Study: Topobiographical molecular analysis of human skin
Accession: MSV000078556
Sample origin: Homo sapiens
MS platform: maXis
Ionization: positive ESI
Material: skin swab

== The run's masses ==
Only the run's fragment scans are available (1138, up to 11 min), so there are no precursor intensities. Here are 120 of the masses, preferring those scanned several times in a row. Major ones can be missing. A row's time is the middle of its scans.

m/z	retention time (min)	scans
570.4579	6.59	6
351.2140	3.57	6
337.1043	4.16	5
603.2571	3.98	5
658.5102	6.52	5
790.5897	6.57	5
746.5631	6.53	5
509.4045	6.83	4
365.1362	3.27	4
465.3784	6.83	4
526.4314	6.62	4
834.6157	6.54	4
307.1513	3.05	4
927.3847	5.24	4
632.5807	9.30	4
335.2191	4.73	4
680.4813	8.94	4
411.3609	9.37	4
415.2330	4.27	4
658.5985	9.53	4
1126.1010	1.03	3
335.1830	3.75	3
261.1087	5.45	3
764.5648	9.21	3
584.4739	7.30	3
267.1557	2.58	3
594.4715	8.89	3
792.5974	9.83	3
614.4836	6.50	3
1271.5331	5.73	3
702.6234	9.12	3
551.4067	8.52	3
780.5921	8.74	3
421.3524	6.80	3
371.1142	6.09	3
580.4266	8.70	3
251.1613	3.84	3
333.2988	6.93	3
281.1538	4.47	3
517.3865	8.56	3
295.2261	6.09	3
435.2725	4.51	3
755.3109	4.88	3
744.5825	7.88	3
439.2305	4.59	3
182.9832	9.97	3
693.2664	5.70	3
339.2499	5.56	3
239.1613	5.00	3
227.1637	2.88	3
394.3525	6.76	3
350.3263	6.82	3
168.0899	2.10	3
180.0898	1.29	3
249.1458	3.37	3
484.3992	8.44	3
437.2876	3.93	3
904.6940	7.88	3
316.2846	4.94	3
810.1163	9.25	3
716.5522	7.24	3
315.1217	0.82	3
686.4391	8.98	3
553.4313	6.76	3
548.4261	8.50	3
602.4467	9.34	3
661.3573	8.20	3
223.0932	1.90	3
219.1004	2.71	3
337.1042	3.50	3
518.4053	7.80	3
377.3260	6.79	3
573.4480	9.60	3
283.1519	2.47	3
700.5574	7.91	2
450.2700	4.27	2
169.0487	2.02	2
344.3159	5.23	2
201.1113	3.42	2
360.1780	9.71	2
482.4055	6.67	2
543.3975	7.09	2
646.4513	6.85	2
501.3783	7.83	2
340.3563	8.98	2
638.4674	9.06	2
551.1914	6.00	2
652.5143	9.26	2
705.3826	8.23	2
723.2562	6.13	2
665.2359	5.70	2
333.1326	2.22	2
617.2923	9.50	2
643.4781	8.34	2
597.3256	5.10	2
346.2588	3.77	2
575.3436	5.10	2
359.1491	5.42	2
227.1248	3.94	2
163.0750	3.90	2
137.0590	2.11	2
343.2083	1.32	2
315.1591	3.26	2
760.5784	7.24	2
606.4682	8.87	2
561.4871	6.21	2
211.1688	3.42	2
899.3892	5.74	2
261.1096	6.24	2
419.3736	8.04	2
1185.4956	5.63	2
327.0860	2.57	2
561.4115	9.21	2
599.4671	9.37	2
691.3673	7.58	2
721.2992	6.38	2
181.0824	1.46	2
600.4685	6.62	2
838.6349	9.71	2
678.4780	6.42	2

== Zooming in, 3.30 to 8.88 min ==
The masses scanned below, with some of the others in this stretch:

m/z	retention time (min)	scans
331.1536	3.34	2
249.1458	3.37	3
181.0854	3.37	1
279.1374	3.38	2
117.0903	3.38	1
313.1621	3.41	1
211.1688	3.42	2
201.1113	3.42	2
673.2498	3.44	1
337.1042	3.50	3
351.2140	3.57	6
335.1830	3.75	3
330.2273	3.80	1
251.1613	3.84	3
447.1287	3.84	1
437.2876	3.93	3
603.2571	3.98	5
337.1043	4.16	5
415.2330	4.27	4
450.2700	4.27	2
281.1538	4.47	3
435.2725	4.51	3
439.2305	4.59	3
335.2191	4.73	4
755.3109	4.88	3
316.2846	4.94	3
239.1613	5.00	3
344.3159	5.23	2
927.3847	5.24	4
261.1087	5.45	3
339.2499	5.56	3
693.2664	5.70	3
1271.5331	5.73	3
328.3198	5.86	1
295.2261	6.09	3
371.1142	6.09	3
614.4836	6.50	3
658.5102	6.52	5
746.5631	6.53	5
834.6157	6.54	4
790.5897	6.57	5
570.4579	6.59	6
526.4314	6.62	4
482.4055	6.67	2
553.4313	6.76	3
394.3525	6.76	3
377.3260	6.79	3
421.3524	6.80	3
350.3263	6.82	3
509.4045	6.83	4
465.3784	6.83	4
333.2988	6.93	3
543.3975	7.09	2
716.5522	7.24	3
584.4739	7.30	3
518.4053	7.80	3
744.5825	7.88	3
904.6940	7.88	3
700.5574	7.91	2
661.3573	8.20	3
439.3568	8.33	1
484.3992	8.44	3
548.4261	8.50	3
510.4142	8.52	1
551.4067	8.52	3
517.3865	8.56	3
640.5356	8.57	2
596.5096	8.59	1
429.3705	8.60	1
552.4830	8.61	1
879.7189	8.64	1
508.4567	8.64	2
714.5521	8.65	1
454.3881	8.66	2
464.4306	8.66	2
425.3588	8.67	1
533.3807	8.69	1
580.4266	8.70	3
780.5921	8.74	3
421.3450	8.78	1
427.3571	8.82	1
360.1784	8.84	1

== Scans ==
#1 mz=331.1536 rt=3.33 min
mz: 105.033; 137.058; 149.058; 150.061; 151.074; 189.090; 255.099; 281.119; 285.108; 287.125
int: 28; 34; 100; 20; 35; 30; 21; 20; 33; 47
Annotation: Ion C19H23O5+, likely [M+H]+ of C19H22O5; structure open.
Peaks: 105.033 = C7H5O+ | 137.058 = C8H9O2+ | 149.058 = C9H9O2+ | 151.074 = C9H11O2+ | 189.090 = C12H13O2+ | 255.099 = C16H15O3+ (loss of C3H8O2) | 281.119 = C18H17O3+ | 285.108 = C17H17O4+ (loss of C2H6O) | 287.125 = C17H19O4+ (loss of C2H4O)

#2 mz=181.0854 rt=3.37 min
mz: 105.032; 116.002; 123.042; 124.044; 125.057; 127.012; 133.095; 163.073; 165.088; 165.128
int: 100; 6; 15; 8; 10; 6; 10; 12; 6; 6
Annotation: Tentative composition C10H13O3+.
Peaks: 105.032 = C7H5O+ (loss of C3H8O2) | 123.042 = C7H7O2+ (loss of C3H6O) | 163.073 = C10H11O2+ (loss of H2O)
Chance of each structure for C10H12O3 [M+H]+: 2-hydroxypropyl benzoate, CC(O)COC(=O)c1ccccc1: 0.09 | 1-hydroxypropan-2-yl benzoate, CC(CO)OC(=O)c1ccccc1: 0.03 | not listed: 0.88

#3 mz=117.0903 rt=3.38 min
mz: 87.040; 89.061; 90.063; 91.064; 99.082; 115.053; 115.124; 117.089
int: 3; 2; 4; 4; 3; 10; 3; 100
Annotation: Ion C6H13O2+, likely [M+H]+ of C6H12O2; structure open.

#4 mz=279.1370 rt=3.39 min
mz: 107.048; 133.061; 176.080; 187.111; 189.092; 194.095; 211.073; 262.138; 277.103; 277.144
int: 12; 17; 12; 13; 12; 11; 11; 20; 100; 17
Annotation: Composition C19H19O2+; not identified further. A better scan would help confirm this. Much of the strong signal is not assigned to this ion.

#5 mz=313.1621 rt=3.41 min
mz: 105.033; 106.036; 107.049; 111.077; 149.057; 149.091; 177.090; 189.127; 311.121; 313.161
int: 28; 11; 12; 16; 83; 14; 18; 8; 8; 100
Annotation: Ion C14H26NaO6+, likely [M+Na]+ of C14H26O6; structure open. This ion alone may not settle the call.
Peaks: 105.033 = C7H5O+ | 107.049 = C7H7O+ | 111.077 = C5H12NaO+ | 189.127 = C13H17O+ | 313.161 = C14H26NaO6+ (precursor)

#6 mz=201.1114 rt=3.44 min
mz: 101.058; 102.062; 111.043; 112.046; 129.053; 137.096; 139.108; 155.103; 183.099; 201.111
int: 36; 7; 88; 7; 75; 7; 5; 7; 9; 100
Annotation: Tentative composition C10H17O4+.
Peaks: 101.058 = C5H9O2+ | 111.043 = C6H7O2+ (loss of C4H10O2) | 129.053 = C6H9O3+ (loss of C4H8O) | 137.096 = C9H13O+ (loss of CH2O2 + H2O) | 183.099 = C10H15O3+ (loss of H2O) | 201.111 = C10H17O4+ (precursor)
Chance of each structure for C10H16O4 [M+H]+: 1,6-dioxacyclododecane-7,12-dione, O=C1CCCCC(=O)OCCCCO1: 0.18 | 3-methyl-1,5-dioxacycloundecane-6,11-dione, CC1COC(=O)CCCCC(=O)OC1: 0.07 | 2,3-dimethyl-1,4-dioxecane-5,10-dione, CC1OC(=O)CCCCC(=O)OC1C: 0.04 | 2,2-dimethyl-1,4-dioxecane-5,10-dione, CC1(C)COC(=O)CCCCC(=O)O1: 0.04 | not listed: 0.67

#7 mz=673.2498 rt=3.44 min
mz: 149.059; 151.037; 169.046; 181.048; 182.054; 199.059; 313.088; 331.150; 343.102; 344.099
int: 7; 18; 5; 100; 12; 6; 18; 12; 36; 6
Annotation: Ion C34H41O14+, likely [M+H]+ of C34H40O14; structure open.
Peaks: 149.059 = C9H9O2+ | 151.037 = C8H7O3+ | 181.048 = C9H9O4+ | 199.059 = C9H11O5+ | 343.102 = C15H19O9+

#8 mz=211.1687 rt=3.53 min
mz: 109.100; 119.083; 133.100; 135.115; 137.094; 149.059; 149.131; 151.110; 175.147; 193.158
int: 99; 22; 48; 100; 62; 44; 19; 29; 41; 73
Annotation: Ion C13H23O2+, likely [M+H]+ of C13H22O2; structure open.
Peaks: 109.100 = C8H13+ | 133.100 = C10H13+ | 135.115 = C10H15+ (loss of C3H8O2) | 137.094 = C9H13O+ (loss of C4H10O) | 149.131 = C11H17+ (loss of C2H6O2) | 151.110 = C10H15O+ (loss of C3H8O) | 175.147 = C13H19+ (loss of 2 H2O) | 193.158 = C13H21O+ (loss of H2O)

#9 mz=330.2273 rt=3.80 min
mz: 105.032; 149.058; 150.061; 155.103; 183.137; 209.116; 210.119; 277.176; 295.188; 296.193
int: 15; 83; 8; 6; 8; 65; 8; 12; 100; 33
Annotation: Ion C17H32NO5+, likely [M+NH4]+ of C17H28O5; structure open.
Peaks: 105.032 = C7H5O+ | 149.058 = C9H9O2+ | 183.137 = C11H19O2+ | 277.176 = C17H25O3+ (loss of 2 H2O + NH3) | 295.188 = C17H27O4+ (loss of H2O + NH3)

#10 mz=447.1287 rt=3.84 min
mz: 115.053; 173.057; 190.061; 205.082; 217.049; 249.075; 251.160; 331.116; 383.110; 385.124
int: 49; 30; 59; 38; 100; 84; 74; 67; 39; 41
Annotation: Ion C22H23O10+, likely [M+H]+ of C22H22O10; structure open.
Peaks: 115.053 = C9H7+ | 173.057 = C11H9O2+ | 217.049 = C12H9O4+ | 249.075 = C13H13O5+ | 331.116 = C18H19O6+ | 383.110 = C21H19O7+ (loss of CH2O2 + H2O) | 385.124 = C21H21O7+ (loss of CH2O3)

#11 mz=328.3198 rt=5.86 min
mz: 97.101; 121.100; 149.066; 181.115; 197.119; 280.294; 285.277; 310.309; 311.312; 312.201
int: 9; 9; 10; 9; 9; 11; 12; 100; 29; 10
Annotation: Composition C20H42NO2+; not identified further.
Peaks: 97.101 = C7H13+ | 121.100 = C9H13+ | 285.277 = C18H37O2+ (loss of C2H5N) | 310.309 = C20H40NO+ (loss of H2O)
Chance of each structure for C20H41NO2 [M+H]+: N,N-Dimethylsphingosine, CCCCCCCCCCCCCC=CC(O)C(CO)N(C)C: 0.09 | 2-(methylamino)nonadec-4-ene-1,3-diol, CCCCCCCCCCCCCCC=CC(O)C(CO)NC: 0.04 | not listed: 0.87

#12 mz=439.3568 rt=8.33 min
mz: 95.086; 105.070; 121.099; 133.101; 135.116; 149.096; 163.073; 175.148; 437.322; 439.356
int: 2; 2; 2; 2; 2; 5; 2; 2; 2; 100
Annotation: Composition C30H47O2+; not identified further.
Peaks: 95.086 = C7H11+ | 105.070 = C8H9+ | 121.099 = C9H13+ | 133.101 = C10H13+ | 135.116 = C10H15+ | 149.096 = C10H13O+ | 163.073 = C10H11O2+ | 175.148 = C13H19+ | 439.356 = C30H47O2+ (precursor)

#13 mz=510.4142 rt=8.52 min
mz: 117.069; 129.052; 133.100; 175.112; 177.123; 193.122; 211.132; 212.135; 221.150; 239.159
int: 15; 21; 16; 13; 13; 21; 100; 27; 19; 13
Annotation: Tentative composition C30H56NO5+. A better scan would help confirm this.
Peaks: 117.069 = C9H9+ | 129.052 = C6H9O3+ | 133.100 = C10H13+ | 175.112 = C12H15O+ | 193.122 = C12H17O2+ | 211.132 = C12H19O3+ | 221.150 = C14H21O2+

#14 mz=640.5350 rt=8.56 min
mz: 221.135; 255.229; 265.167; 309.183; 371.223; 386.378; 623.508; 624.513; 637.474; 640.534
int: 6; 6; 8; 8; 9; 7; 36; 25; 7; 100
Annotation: Tentative composition C34H74NO9+. A better scan would help confirm this.

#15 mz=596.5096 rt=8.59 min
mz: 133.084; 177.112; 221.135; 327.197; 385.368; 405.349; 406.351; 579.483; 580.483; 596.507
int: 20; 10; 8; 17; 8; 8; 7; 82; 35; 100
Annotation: Ion C32H70NO8+, likely [M+NH4]+ of C32H66O8; structure open. A better scan would help confirm this.
Peaks: 221.135 = C10H21O5+ | 406.351 = C22H48NO5+ | 579.483 = C32H67O8+ (loss of NH3)
Chance of each structure for C32H66O8 [M+NH4]+: CCCCCCCCCCCCCCCCCCOCCOCCOCCOCCOCCOCCOCCO: 0.38 | not listed: 0.62

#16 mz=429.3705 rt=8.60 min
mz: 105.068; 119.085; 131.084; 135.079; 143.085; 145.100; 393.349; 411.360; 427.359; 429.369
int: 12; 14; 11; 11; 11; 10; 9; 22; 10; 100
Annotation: Tentative composition C29H49O2+.

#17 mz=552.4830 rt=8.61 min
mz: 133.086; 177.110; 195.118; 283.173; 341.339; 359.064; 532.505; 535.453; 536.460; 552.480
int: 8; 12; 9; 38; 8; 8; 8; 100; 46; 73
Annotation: Ion C30H66NO7+, likely [M+NH4]+ of C30H62O7; structure open. Likely class: Organooxygen compounds. A better scan would help confirm this.
Peaks: 283.173 = C12H27O7+ | 535.453 = C30H63O7+ (loss of NH3) | 552.480 = C30H66NO7+ (precursor)
Chance of each structure for C30H62O7 [M+NH4]+: CCCCCCCCCCCCCCCCCCOCCOCCOCCOCCOCCOCCO: 0.39 | not listed: 0.61

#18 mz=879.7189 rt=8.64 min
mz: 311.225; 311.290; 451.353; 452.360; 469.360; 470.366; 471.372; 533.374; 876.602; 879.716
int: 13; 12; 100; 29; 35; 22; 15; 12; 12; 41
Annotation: Tentative composition C58H96NaO4+. A better scan would help confirm this.
Peaks: 311.290 = C20H39O2+ | 879.716 = C58H96NaO4+ (precursor)

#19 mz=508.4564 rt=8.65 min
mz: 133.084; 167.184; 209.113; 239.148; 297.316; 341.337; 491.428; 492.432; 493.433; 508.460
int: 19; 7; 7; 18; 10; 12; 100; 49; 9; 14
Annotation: Tentatively 2-[2-[2-[2-(2-octadecoxyethoxy)ethoxy]ethoxy]ethoxy]ethanol, CCCCCCCCCCCCCCCCCCOCCOCCOCCOCCOCCO or a related isomer (C28H58O6, [M+NH4]+). A better scan would help confirm this.
Peaks: 239.148 = C10H23O6+ | 491.428 = C28H59O6+ (loss of NH3) | 508.460 = C28H62NO6+ (precursor)
Chance of each structure for C28H58O6 [M+NH4]+: 2-[2-[2-[2-(2-octadecoxyethoxy)ethoxy]ethoxy]ethoxy]ethanol, CCCCCCCCCCCCCCCCCCOCCOCCOCCOCCOCCO: 0.40 | not listed: 0.60

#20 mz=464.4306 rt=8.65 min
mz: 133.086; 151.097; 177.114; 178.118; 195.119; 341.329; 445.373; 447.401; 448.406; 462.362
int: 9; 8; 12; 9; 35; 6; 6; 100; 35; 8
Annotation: Tentatively 2-[2-[2-(2-octadecoxyethoxy)ethoxy]ethoxy]ethanol, CCCCCCCCCCCCCCCCCCOCCOCCOCCOCCO or a related isomer (C26H54O5, [M+NH4]+).
Peaks: 151.097 = C6H15O4+ | 447.401 = C26H55O5+ (loss of NH3)

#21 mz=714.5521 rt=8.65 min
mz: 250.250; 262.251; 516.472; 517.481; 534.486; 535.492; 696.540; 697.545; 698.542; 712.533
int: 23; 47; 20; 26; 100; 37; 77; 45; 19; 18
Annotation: Probably HexCer 34:2;O3, C40H75NO9, as [M+H]+.
Peaks: 250.250 = C17H32N+ | 262.251 = C18H32N+ | 516.472 = C34H62NO2+ | 517.481 = C31H65O5+ | 534.486 = C34H64NO3+ | 696.540 = C40H74NO8+ (loss of H2O)

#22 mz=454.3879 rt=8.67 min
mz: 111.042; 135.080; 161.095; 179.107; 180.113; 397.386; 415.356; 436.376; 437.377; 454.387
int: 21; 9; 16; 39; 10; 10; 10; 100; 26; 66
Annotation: Tentative composition C27H52NO4+. A better scan would help confirm this.
Peaks: 111.042 = C6H7O2+ | 135.080 = C9H11O+ | 161.095 = C11H13O+ | 179.107 = C11H15O2+ | 436.376 = C27H50NO3+ (loss of H2O) | 454.387 = C27H52NO4+ (precursor)

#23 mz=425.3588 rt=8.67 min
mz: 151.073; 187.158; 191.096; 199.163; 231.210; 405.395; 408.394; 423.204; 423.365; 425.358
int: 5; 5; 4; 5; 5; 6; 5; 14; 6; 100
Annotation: Tentative composition C24H50NaO4+. This ion alone may not settle the call.

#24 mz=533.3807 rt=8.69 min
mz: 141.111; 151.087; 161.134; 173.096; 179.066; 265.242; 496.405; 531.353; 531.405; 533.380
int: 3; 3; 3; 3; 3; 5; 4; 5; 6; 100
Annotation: Tentative composition C24H57N2O8S+. This ion alone may not settle the call.

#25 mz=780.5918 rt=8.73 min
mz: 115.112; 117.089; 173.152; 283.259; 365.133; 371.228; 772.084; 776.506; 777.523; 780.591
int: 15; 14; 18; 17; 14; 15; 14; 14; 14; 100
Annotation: Tentative composition C45H83NO7P+.

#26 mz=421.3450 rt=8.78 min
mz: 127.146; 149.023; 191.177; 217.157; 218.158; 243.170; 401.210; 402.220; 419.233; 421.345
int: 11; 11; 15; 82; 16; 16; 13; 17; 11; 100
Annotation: Tentative composition C30H45O+. A better scan would help confirm this.

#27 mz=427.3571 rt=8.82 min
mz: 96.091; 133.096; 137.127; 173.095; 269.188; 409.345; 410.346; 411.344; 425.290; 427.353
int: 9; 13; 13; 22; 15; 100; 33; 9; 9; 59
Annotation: Tentative composition C29H47O2+.
Peaks: 173.095 = C12H13O+ | 269.188 = C19H25O+ | 409.345 = C29H45O+ (loss of H2O) | 427.353 = C29H47O2+ (precursor)

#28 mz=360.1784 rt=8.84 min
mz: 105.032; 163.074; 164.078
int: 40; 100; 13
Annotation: Likely Di(propylene glycol) dibenzoate, CC(COCC(C)OC(=O)c1ccccc1)OC(=O)c1ccccc1 or a close isomer (C20H22O5, [M+NH4]+).
Peaks: 105.032 = C7H5O+ | 163.074 = C10H11O2+
Chance of each structure for C20H22O5 [M+NH4]+: Di(propylene glycol) dibenzoate, CC(COCC(C)OC(=O)c1ccccc1)OC(=O)c1ccccc1: 0.34 | 2-(2-benzoyloxypropoxy)propyl benzoate, CC(COC(=O)c1ccccc1)OCC(C)OC(=O)c1ccccc1: 0.14 | 2-(1-benzoyloxypropan-2-yloxy)propyl benzoate, CC(COC(=O)c1ccccc1)OC(C)COC(=O)c1ccccc1: 0.06 | 3-(3-benzoyloxypropoxy)propyl benzoate, O=C(OCCCOCCCOC(=O)c1ccccc1)c1ccccc1: 0.04 | not listed: 0.42

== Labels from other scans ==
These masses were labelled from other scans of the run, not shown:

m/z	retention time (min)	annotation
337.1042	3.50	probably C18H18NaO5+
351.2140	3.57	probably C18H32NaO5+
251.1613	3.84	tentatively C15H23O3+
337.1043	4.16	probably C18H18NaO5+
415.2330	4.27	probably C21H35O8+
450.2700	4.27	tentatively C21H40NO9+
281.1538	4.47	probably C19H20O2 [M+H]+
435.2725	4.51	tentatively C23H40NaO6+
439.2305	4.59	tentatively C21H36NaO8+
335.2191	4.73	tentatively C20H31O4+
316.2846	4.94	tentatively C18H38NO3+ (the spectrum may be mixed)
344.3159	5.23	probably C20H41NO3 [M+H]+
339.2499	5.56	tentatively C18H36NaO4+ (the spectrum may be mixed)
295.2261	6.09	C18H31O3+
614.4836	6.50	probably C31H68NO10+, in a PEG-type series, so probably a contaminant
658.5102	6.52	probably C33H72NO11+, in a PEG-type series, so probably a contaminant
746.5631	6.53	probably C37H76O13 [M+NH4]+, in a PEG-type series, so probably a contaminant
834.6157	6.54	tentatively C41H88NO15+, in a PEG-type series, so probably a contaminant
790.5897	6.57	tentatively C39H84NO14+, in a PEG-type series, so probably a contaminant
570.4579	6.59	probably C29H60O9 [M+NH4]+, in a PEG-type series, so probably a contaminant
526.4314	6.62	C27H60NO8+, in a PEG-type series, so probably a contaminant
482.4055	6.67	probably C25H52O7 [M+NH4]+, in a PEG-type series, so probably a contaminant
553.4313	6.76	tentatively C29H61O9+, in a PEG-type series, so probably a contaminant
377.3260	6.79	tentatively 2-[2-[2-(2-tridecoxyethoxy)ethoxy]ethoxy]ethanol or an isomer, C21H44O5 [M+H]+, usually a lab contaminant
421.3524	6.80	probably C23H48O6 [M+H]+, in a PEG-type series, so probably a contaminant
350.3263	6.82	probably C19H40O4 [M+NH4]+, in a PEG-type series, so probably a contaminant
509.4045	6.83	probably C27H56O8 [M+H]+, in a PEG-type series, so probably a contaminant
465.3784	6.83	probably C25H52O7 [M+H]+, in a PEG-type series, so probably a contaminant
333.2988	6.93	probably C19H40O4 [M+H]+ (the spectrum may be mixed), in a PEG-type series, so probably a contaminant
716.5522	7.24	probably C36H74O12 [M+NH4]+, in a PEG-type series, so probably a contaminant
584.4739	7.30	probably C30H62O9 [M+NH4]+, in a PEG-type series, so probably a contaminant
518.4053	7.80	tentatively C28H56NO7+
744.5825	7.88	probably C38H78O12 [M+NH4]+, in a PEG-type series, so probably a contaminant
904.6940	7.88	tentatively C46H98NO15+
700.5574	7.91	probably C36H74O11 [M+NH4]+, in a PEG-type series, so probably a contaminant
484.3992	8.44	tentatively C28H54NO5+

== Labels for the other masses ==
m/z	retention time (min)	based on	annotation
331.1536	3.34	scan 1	probably C19H22O5 [M+H]+
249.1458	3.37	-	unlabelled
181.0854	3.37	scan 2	tentatively C10H13O3+
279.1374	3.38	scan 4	probably C19H19O2+ (the spectrum may be mixed)
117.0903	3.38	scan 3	probably C6H12O2 [M+H]+
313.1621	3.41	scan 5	probably C14H26O6 [M+Na]+
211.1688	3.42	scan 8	probably C13H22O2 [M+H]+
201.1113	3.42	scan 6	tentatively C10H17O4+
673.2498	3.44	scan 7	probably C34H40O14 [M+H]+
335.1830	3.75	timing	probably [M+Na]+ of the molecule that gives 330.2273 (C17H28O5)
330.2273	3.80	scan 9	probably C17H28O5 [M+NH4]+
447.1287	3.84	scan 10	probably C22H22O10 [M+H]+
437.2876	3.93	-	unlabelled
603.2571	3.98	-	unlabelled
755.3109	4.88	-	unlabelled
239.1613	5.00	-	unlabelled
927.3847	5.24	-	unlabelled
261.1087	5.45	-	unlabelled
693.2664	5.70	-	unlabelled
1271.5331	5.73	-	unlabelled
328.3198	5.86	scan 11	C20H42NO2+
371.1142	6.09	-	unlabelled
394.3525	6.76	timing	probably [M+NH4]+ of the molecule that gives 377.3260 (C21H44O5), usually a lab contaminant
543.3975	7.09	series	likely a PEG-type polymer or detergent, in a series with steps of C2H4O
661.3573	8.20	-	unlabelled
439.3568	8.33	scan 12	C30H47O2+
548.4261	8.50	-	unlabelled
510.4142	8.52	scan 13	tentatively C30H56NO5+
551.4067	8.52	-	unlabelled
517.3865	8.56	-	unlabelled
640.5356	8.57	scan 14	tentatively C34H74NO9+, in a PEG-type series, so probably a contaminant
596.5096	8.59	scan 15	probably C32H66O8 [M+NH4]+, in a PEG-type series, so probably a contaminant
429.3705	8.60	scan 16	tentatively C29H49O2+
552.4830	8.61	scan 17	probably C30H62O7 [M+NH4]+, in a PEG-type series, so probably a contaminant
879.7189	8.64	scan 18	tentatively C58H96NaO4+
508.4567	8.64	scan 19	tentatively 2-[2-[2-[2-(2-octadecoxyethoxy)ethoxy]ethoxy]ethoxy]ethanol or an isomer, C28H58O6 [M+NH4]+, usually a lab contaminant
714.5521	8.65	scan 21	likely HexCer 34:2;O3, C40H75NO9 [M+H]+
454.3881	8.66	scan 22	tentatively C27H52NO4+
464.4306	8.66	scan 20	tentatively 2-[2-[2-(2-octadecoxyethoxy)ethoxy]ethoxy]ethanol or an isomer, C26H54O5 [M+NH4]+, usually a lab contaminant
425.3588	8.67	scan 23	tentatively C24H50NaO4+
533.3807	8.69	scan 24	tentatively C24H57N2O8S+
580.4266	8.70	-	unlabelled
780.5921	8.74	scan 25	tentatively C45H83NO7P+
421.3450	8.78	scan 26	tentatively C30H45O+
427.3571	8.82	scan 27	tentatively C29H47O2+
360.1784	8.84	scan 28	likely Di(propylene glycol) dibenzoate or an isomer, C20H22O5 [M+NH4]+, usually a lab contaminant

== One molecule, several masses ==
- At 3.80 min, 2 masses probably come from one molecule, C17H28O5: 330.2273 [M+NH4]+ and 335.1830 [M+Na]+.
- At 6.79 min, 2 masses probably come from one molecule, tentatively 2-[2-[2-(2-tridecoxyethoxy)ethoxy]ethoxy]ethanol or an isomer (C21H44O5), usually a lab contaminant: 377.3260 [M+H]+ and 394.3525 [M+NH4]+.